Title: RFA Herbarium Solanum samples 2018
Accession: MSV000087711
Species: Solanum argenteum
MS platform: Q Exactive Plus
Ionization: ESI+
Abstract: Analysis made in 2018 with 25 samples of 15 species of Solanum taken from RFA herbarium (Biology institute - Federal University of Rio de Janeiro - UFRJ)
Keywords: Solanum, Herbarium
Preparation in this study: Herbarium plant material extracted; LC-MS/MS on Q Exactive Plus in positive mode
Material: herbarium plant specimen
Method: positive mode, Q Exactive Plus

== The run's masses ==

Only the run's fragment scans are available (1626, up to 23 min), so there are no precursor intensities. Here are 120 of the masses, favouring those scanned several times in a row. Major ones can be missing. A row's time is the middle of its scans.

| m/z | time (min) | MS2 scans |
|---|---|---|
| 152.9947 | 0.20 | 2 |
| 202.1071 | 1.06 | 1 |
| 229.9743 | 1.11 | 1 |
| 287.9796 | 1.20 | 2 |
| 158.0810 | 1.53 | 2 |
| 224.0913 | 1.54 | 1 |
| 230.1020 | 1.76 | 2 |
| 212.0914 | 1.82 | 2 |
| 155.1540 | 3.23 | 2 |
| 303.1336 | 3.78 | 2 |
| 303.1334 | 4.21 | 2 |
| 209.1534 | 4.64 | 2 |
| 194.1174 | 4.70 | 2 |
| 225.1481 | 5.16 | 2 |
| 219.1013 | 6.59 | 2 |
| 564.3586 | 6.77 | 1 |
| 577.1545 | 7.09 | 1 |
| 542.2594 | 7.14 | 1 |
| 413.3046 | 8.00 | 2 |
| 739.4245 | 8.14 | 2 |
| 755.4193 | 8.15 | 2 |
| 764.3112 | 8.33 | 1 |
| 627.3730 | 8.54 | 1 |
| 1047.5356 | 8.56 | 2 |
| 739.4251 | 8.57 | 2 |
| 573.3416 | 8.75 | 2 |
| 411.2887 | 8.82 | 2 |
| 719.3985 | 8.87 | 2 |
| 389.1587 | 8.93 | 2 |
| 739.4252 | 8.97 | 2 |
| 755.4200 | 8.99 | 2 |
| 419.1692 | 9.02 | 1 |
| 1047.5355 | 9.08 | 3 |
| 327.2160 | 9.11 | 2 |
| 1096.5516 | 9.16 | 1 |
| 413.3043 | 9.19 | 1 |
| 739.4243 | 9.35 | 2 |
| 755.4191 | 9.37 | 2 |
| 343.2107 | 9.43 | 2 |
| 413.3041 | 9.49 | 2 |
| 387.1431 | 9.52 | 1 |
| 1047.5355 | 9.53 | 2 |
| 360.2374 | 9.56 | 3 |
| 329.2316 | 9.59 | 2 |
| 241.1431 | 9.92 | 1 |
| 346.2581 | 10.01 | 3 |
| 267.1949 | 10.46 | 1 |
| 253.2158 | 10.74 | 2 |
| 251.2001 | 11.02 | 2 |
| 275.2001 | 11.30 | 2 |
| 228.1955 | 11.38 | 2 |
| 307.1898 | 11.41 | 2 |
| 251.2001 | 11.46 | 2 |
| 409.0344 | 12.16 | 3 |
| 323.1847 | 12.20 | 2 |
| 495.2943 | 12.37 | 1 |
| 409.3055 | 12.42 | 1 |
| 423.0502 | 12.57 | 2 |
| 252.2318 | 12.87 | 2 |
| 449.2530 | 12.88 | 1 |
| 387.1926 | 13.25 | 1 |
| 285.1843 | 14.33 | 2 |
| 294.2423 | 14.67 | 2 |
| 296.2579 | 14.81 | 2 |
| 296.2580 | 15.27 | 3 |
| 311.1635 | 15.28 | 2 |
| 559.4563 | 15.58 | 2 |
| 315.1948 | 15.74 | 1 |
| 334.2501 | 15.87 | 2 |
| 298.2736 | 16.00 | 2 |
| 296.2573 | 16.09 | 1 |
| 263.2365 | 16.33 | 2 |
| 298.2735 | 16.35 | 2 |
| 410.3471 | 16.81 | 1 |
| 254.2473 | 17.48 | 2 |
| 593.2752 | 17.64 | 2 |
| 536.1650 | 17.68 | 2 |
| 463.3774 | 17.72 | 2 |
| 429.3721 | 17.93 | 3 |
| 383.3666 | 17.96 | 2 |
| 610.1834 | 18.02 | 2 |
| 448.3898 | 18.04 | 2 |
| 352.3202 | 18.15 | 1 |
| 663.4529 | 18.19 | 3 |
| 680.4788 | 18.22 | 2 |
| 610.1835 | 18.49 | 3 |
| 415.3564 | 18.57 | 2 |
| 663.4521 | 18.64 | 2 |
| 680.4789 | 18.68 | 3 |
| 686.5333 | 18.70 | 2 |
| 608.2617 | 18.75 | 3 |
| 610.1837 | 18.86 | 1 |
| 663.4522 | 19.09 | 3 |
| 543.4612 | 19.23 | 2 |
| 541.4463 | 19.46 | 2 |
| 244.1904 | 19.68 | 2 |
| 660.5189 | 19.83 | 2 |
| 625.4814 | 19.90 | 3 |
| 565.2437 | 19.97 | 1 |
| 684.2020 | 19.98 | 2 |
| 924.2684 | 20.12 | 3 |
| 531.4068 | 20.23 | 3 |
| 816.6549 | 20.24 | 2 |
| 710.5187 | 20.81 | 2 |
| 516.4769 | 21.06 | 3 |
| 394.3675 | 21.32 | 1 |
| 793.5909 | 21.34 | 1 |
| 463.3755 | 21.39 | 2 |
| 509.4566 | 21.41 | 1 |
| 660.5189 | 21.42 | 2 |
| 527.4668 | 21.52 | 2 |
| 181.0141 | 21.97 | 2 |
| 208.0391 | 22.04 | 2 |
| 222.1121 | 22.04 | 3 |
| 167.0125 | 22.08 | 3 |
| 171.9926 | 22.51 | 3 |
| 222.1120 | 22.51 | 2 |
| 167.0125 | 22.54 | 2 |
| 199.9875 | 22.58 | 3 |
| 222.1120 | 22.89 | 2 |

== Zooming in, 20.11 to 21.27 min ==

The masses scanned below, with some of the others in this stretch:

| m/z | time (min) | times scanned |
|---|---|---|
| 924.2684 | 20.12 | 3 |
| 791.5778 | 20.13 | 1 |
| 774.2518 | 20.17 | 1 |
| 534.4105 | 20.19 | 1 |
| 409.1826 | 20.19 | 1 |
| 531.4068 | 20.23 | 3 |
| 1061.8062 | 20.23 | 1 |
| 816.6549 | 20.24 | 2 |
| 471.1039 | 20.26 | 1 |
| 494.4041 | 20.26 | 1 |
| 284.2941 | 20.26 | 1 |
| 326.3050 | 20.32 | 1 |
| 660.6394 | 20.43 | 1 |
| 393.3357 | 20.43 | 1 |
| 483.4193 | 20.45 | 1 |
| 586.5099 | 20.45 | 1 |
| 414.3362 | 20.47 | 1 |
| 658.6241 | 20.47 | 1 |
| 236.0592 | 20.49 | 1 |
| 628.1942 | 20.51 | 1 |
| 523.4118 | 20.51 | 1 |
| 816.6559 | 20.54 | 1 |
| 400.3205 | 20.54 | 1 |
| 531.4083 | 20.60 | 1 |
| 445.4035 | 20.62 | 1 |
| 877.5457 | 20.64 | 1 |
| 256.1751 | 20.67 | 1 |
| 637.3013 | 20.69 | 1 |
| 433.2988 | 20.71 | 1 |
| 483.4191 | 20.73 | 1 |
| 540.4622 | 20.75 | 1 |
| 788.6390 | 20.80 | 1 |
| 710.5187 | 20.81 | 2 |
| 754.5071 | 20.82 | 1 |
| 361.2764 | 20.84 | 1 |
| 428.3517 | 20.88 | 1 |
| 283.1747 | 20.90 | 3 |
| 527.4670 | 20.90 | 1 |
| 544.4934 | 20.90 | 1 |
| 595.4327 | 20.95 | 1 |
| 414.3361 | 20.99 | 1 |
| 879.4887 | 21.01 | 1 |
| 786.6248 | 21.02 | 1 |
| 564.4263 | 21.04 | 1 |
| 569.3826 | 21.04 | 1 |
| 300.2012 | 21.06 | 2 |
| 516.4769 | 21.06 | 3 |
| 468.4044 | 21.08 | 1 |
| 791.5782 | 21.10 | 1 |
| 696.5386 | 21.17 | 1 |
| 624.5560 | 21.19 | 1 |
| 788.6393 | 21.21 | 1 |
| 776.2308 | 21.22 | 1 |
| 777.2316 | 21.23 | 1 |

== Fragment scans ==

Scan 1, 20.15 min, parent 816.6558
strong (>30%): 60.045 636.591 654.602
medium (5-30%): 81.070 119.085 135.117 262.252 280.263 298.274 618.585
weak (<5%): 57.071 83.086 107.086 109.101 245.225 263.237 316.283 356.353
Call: Peaks explained: 654.602 C40H80NO5+, 636.591 C40H78NO4+, 60.045 C2H6NO+. A weak lead: HexCer 40:1;O4, C46H89NO10, [M+H]+.

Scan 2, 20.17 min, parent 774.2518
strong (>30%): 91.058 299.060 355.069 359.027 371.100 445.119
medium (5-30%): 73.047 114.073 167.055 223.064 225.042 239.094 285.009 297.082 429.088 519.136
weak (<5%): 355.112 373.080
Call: Likely siloxane background ion.

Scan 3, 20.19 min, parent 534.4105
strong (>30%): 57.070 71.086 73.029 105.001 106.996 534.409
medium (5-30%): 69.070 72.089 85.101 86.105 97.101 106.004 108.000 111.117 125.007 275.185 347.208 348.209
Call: Small ions: 111.117 C8H15+, 97.101 C7H13+, 85.101 C6H13+. Formula: undetermined. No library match.

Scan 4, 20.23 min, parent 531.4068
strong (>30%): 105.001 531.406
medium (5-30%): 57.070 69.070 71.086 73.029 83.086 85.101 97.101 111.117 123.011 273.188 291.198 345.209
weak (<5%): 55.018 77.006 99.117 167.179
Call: Peaks explained: 345.209 C18H33O4S+, 105.001 C3H5O2S+, 73.029 C3H5O2+, 71.086 C5H11+. [M+H]+ of C30H58O5S; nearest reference CCCCCCCCCCCCOC(=O)CCSCCC(=O)OCCCCCCC(O)CCCCC, or a close isomer. The spectrum does not place double bonds or branches.

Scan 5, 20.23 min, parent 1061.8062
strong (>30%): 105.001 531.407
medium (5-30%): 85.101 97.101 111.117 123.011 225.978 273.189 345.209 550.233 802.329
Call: Appears at about the same time as scan 4, and the two masses fit one molecule, C30H58O5S, as [M+H]+ there and [2M+H]+ here. That would make the ion C60H117O10S2+.

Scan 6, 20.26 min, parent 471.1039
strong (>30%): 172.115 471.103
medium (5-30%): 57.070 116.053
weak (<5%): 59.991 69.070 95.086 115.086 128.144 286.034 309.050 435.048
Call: Likely aluminium adduct ion: AlC17H25O12Na+.

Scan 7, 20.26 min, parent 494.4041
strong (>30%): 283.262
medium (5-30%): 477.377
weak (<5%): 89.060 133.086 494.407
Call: Neutral losses: NH3 to 477.377. Ion formula C26H56NO7+; adduct and structure open. Some main peaks are unassigned, so the spectrum may be mixed.

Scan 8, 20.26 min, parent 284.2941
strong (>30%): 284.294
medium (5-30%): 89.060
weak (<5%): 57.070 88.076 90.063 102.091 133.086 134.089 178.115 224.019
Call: Small ions: 102.091 C5H12NO+, 88.076 C4H10NO+, 57.070 C4H9+. Formula: undetermined. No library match.

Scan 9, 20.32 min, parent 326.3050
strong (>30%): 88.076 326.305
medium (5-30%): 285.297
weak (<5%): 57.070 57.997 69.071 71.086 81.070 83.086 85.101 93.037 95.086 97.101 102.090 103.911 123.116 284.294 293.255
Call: Fragments: 88.076 C4H10NO+, 71.086 C5H11+. Ion formula C20H40NO2+; adduct and structure open.

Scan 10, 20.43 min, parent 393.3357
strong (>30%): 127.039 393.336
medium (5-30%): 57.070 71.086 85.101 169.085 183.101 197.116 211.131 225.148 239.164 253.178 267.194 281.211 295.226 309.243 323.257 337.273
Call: Fragment formulas: 267.194 C16H27O3+, 197.116 C11H17O3+, 127.039 C6H7O3+, 85.101 C6H13+, 71.086 C5H11+, 57.070 C4H9+. Ion formula C25H45O3+; adduct and structure open.

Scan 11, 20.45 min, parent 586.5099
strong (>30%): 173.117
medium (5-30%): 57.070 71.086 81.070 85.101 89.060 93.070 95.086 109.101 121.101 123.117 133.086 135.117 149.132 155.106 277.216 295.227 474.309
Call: Small ions: 173.117 C9H17O3+, 155.106 C9H15O2+, 109.101 C8H13+, 95.086 C7H11+, 81.070 C6H9+. Formula: undetermined. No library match.

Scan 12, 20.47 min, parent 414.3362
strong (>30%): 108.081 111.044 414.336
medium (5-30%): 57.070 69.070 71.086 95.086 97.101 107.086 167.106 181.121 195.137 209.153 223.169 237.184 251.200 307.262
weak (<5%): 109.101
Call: Fragment formulas: 237.184 C15H25O2+, 167.106 C10H15O2+, 111.044 C6H7O2+, 108.081 C7H10N+. Ion formula C27H44NO2+; adduct and structure open.

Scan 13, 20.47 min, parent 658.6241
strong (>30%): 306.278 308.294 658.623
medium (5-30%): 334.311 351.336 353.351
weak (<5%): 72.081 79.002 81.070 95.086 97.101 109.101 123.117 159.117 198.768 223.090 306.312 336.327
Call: Formula candidates: C42H80N3O2+ 0.18. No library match.

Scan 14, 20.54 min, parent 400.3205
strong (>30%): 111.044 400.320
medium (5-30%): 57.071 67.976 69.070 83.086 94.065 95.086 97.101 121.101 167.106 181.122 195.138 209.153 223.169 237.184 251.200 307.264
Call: Fragment formulas: 167.106 C10H15O2+, 111.044 C6H7O2+, 94.065 C6H8N+. Tentative composition C26H42NO2+.

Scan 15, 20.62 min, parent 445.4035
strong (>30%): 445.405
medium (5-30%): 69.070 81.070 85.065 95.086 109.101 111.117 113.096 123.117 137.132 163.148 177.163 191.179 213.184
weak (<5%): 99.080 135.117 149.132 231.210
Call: Fragments: 213.184 C13H25O2+, 111.117 C8H15+, 109.101 C8H13+, 95.086 C7H11+, 85.065 C5H9O+, 69.070 C5H9+. Ion formula C30H53O2+; adduct and structure open.

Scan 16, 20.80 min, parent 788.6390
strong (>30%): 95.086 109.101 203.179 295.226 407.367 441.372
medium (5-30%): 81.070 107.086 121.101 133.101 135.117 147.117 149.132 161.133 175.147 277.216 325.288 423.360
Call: Small ions: 161.133 C12H17+, 135.117 C10H15+, 121.101 C9H13+, 109.101 C8H13+, 95.086 C7H11+. Formula: undetermined. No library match.

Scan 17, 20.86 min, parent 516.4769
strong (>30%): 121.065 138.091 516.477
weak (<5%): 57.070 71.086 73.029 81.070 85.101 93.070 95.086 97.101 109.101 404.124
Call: Peaks explained: 138.091 C8H12NO+, 121.065 C8H9O+, 95.086 C7H11+, 85.101 C6H13+, 71.086 C5H11+, 57.070 C4H9+. C34H61NO2, [M+H]+, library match (level 2). SMILES CCCCCCCCCCCCCCCCCCCCCCCCCC(=O)NCCc1ccc(O)cc1 Chain isomers are possible.

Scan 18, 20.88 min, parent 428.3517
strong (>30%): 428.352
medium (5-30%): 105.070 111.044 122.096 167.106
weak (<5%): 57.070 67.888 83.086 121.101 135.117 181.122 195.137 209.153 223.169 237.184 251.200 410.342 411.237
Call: Assigned product ions: 251.200 C16H27O2+, 195.137 C12H19O2+, 167.106 C10H15O2+, 122.096 C8H12N+, 111.044 C6H7O2+, 105.070 C8H9+. Ion C28H46NO2+, likely [M+H]+ of C28H45NO2; structure open.

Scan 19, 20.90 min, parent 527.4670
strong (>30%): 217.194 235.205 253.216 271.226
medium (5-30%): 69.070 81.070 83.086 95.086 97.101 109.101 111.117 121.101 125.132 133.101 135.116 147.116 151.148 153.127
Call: Assigned product ions: 271.226 C16H31O3+, 253.216 C16H29O2+, 235.205 C16H27O+, 217.194 C16H25+, 111.117 C8H15+, 97.101 C7H13+. Ion C32H63O5+, likely [M+H]+ of C32H62O5; structure open.

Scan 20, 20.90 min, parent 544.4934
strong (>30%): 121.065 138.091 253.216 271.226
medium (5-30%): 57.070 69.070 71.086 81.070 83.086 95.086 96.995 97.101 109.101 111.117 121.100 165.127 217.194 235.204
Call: Elutes with scan 19, and together they fit one molecule, C32H62O5, as [M+H]+ there and [M+NH4]+ here. The ion is then C32H66NO5+.

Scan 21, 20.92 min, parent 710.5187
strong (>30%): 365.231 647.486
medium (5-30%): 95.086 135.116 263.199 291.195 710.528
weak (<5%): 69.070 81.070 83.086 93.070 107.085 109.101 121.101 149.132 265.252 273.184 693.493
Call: Assigned ions: 647.486 C39H67O7+, 365.231 C21H33O5+, 291.195 C18H27O3+. Precursor ion composition C40H72NO9+; no structure assigned.

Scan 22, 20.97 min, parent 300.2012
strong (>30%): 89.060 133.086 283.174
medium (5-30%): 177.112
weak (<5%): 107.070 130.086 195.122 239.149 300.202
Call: Fragment formulas: 283.174 C12H27O7+, 133.086 C6H13O3+, 89.060 C4H9O2+. Hexaethylene glycol, OCCOCCOCCOCCOCCOCCO; C12H26O7, [M+NH4]+. No standard was run. Likely class: Organooxygen compounds.
Possible structures for C12H26O7 [M+NH4]+ (probability):
- Hexaethylene glycol, OCCOCCOCCOCCOCCOCCO 0.94
- none of these 0.06

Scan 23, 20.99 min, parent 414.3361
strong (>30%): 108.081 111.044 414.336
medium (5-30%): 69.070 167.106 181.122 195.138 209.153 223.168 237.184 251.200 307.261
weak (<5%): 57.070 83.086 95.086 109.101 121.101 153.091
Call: Peaks explained: 167.106 C10H15O2+, 111.044 C6H7O2+, 108.081 C7H10N+. Ion formula C27H44NO2+; adduct and structure open.

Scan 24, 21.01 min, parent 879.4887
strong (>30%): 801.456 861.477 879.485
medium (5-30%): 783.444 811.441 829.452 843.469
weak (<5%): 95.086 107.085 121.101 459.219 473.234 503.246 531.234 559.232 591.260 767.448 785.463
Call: Neutral losses: H2O to 861.477, 2 H2O to 843.469. Formula: undetermined. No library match.

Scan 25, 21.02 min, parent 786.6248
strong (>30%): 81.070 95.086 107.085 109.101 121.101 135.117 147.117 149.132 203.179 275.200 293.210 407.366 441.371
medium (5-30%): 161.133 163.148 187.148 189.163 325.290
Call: Small ions: 149.132 C11H17+, 109.101 C8H13+, 107.085 C8H11+, 95.086 C7H11+, 81.070 C6H9+. Formula: undetermined. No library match.

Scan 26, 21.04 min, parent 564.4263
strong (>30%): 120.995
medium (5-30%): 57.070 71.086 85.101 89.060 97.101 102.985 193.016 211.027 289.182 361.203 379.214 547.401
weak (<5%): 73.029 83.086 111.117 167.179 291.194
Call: Assigned ions: 211.027 C6H11O6S+, 193.016 C6H9O5S+, 120.995 C3H5O3S+. Tentatively Propanoic acid, 3,3'-sulfonylbis-, didodecyl ester, CCCCCCCCCCCCOC(=O)CCS(=O)(=O)CCC(=O)OCCCCCCCCCCCC or a related isomer (C30H58O6S, [M+NH4]+). Likely class: Carboxylic acids and derivatives.

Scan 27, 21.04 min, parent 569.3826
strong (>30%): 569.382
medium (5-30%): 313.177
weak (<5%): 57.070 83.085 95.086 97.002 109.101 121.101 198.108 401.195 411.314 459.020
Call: Elutes with scan 26, and together they fit one molecule, C30H58O6S, as [M+NH4]+ there and [M+Na]+ here. The ion is then C30H58NaO6S+.

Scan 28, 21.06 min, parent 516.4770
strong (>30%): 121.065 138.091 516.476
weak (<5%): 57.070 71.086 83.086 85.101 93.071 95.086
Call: Assigned ions: 138.091 C8H12NO+, 121.065 C8H9O+, 71.086 C5H11+. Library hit: CCCCCCCCCCCCCCCCCCCCCCCCCC(=O)NCCc1ccc(O)cc1; C34H61NO2; [M+H]+. The spectrum does not place double bonds or branches. (Phenols)

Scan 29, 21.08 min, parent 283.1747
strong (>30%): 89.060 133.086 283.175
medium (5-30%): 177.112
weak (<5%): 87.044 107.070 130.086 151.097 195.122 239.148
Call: Fragment formulas: 239.148 C10H23O6+, 177.112 C8H17O4+, 133.086 C6H13O3+, 89.060 C4H9O2+. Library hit: Hexaethylene glycol; C12H26O7; [M+H]+; C(O)COCCOCCOCCOCCOCCO. Belongs to Organic oxygen compounds > Organooxygen compounds.

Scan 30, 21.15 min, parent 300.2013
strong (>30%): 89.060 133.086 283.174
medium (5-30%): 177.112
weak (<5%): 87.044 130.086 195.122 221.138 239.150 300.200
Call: Fragment formulas: 283.174 C12H27O7+, 89.060 C4H9O2+. Hexaethylene glycol, OCCOCCOCCOCCOCCOCCO; C12H26O7, [M+NH4]+. No standard was run. Likely class: Organooxygen compounds.
Possible structures for C12H26O7 [M+NH4]+ (probability):
- Hexaethylene glycol, OCCOCCOCCOCCOCCOCCO 0.94
- none of these 0.06

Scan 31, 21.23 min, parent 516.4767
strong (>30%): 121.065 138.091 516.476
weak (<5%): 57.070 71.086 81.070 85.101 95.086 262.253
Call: Fragments: 138.091 C8H12NO+, 121.065 C8H9O+, 71.086 C5H11+, 57.070 C4H9+. Level 2: C34H61NO2 | [M+H]+ | CCCCCCCCCCCCCCCCCCCCCCCCCC(=O)NCCc1ccc(O)cc1 Chain, branch and double-bond positions are not determined.

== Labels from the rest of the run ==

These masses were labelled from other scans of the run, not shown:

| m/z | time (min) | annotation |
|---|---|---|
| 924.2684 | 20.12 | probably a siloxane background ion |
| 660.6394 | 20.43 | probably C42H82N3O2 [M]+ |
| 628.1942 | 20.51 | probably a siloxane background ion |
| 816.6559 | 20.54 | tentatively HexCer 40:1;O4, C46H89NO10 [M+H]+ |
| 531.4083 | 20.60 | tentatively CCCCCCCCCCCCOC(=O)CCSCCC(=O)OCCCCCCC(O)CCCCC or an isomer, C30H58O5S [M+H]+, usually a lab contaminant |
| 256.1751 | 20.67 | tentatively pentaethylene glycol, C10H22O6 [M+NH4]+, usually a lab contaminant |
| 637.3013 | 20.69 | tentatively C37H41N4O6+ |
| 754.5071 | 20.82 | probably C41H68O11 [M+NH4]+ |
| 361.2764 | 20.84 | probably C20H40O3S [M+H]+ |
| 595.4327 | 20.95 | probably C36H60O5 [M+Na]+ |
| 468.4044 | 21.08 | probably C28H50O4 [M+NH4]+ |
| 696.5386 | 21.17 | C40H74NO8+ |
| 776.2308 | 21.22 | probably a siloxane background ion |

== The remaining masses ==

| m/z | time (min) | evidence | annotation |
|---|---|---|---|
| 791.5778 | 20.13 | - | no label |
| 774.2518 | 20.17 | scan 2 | probably a siloxane background ion |
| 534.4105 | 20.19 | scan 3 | no label |
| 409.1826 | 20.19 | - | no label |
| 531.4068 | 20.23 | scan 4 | tentatively CCCCCCCCCCCCOC(=O)CCSCCC(=O)OCCCCCCC(O)CCCCC or an isomer, C30H58O5S [M+H]+, usually a lab contaminant |
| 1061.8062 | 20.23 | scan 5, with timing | probably [2M+H]+ of the molecule that gives 531.4068 (tentatively CCCCCCCCCCCCOC(=O)CCSCCC(=O)OCCCCCCC(O)CCCCC or an isomer), usually a lab contaminant |
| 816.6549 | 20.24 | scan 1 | tentatively HexCer 40:1;O4, C46H89NO10 [M+H]+ |
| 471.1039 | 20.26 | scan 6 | probably an aluminium adduct ion |
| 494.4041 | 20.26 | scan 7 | probably C26H56NO7+ (the spectrum may be mixed) |
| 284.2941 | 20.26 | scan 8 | no label |
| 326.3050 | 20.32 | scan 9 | C20H40NO2+ |
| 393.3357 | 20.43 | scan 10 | C25H45O3+ |
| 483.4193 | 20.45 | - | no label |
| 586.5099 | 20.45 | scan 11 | no label |
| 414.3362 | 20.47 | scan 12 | C27H44NO2+ |
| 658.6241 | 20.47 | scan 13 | no label |
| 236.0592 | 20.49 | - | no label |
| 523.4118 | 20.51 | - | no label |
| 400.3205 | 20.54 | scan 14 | tentatively C26H42NO2+ |
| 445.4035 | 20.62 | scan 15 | C30H53O2+ |
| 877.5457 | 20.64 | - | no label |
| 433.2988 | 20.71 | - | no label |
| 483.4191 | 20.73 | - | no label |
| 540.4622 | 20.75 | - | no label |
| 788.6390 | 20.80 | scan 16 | no label |
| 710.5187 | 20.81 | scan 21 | C40H72NO9+ |
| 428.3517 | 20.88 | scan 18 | probably C28H45NO2 [M+H]+ |
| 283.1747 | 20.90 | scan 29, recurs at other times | putatively Hexaethylene glycol, C12H26O7 [M+H]+, usually a lab contaminant (perhaps background, or a peak's tail) |
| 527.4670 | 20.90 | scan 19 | probably C32H62O5 [M+H]+ |
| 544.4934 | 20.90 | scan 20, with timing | probably [M+NH4]+ of the molecule that gives 527.4670 (C32H62O5) |
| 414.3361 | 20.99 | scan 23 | C27H44NO2+ |
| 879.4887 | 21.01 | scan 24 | no label |
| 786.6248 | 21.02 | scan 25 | no label |
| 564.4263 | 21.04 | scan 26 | tentatively Propanoic acid, 3,3'-sulfonylbis-, didodecyl ester or an isomer, C30H58O6S [M+NH4]+, usually a lab contaminant |
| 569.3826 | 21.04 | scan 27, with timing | probably [M+Na]+ of the molecule that gives 564.4263 (C30H58O6S), usually a lab contaminant |
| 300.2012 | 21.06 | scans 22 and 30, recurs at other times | Hexaethylene glycol, C12H26O7 [M+NH4]+, usually a lab contaminant (perhaps background, or a peak's tail) |
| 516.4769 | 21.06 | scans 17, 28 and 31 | putatively CCCCCCCCCCCCCCCCCCCCCCCCCC(=O)NCCc1ccc(O)cc1 or an isomer, C34H61NO2 [M+H]+ |
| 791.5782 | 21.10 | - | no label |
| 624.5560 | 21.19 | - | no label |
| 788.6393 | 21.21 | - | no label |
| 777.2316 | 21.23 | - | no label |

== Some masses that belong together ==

- At 20.23 min, 2 masses probably come from one molecule, tentatively CCCCCCCCCCCCOC(=O)CCSCCC(=O)OCCCCCCC(O)CCCCC or an isomer (C30H58O5S), usually a lab contaminant: 531.4068 [M+H]+ and 1061.8062 [2M+H]+.
- At 20.90 min, 2 masses probably come from one molecule, C32H62O5: 527.4670 [M+H]+ and 544.4934 [M+NH4]+.
- At 21.04 min, 2 masses probably come from one molecule, tentatively Propanoic acid, 3,3'-sulfonylbis-, didodecyl ester or an isomer (C30H58O6S), usually a lab contaminant: 564.4263 [M+NH4]+ and 569.3826 [M+Na]+.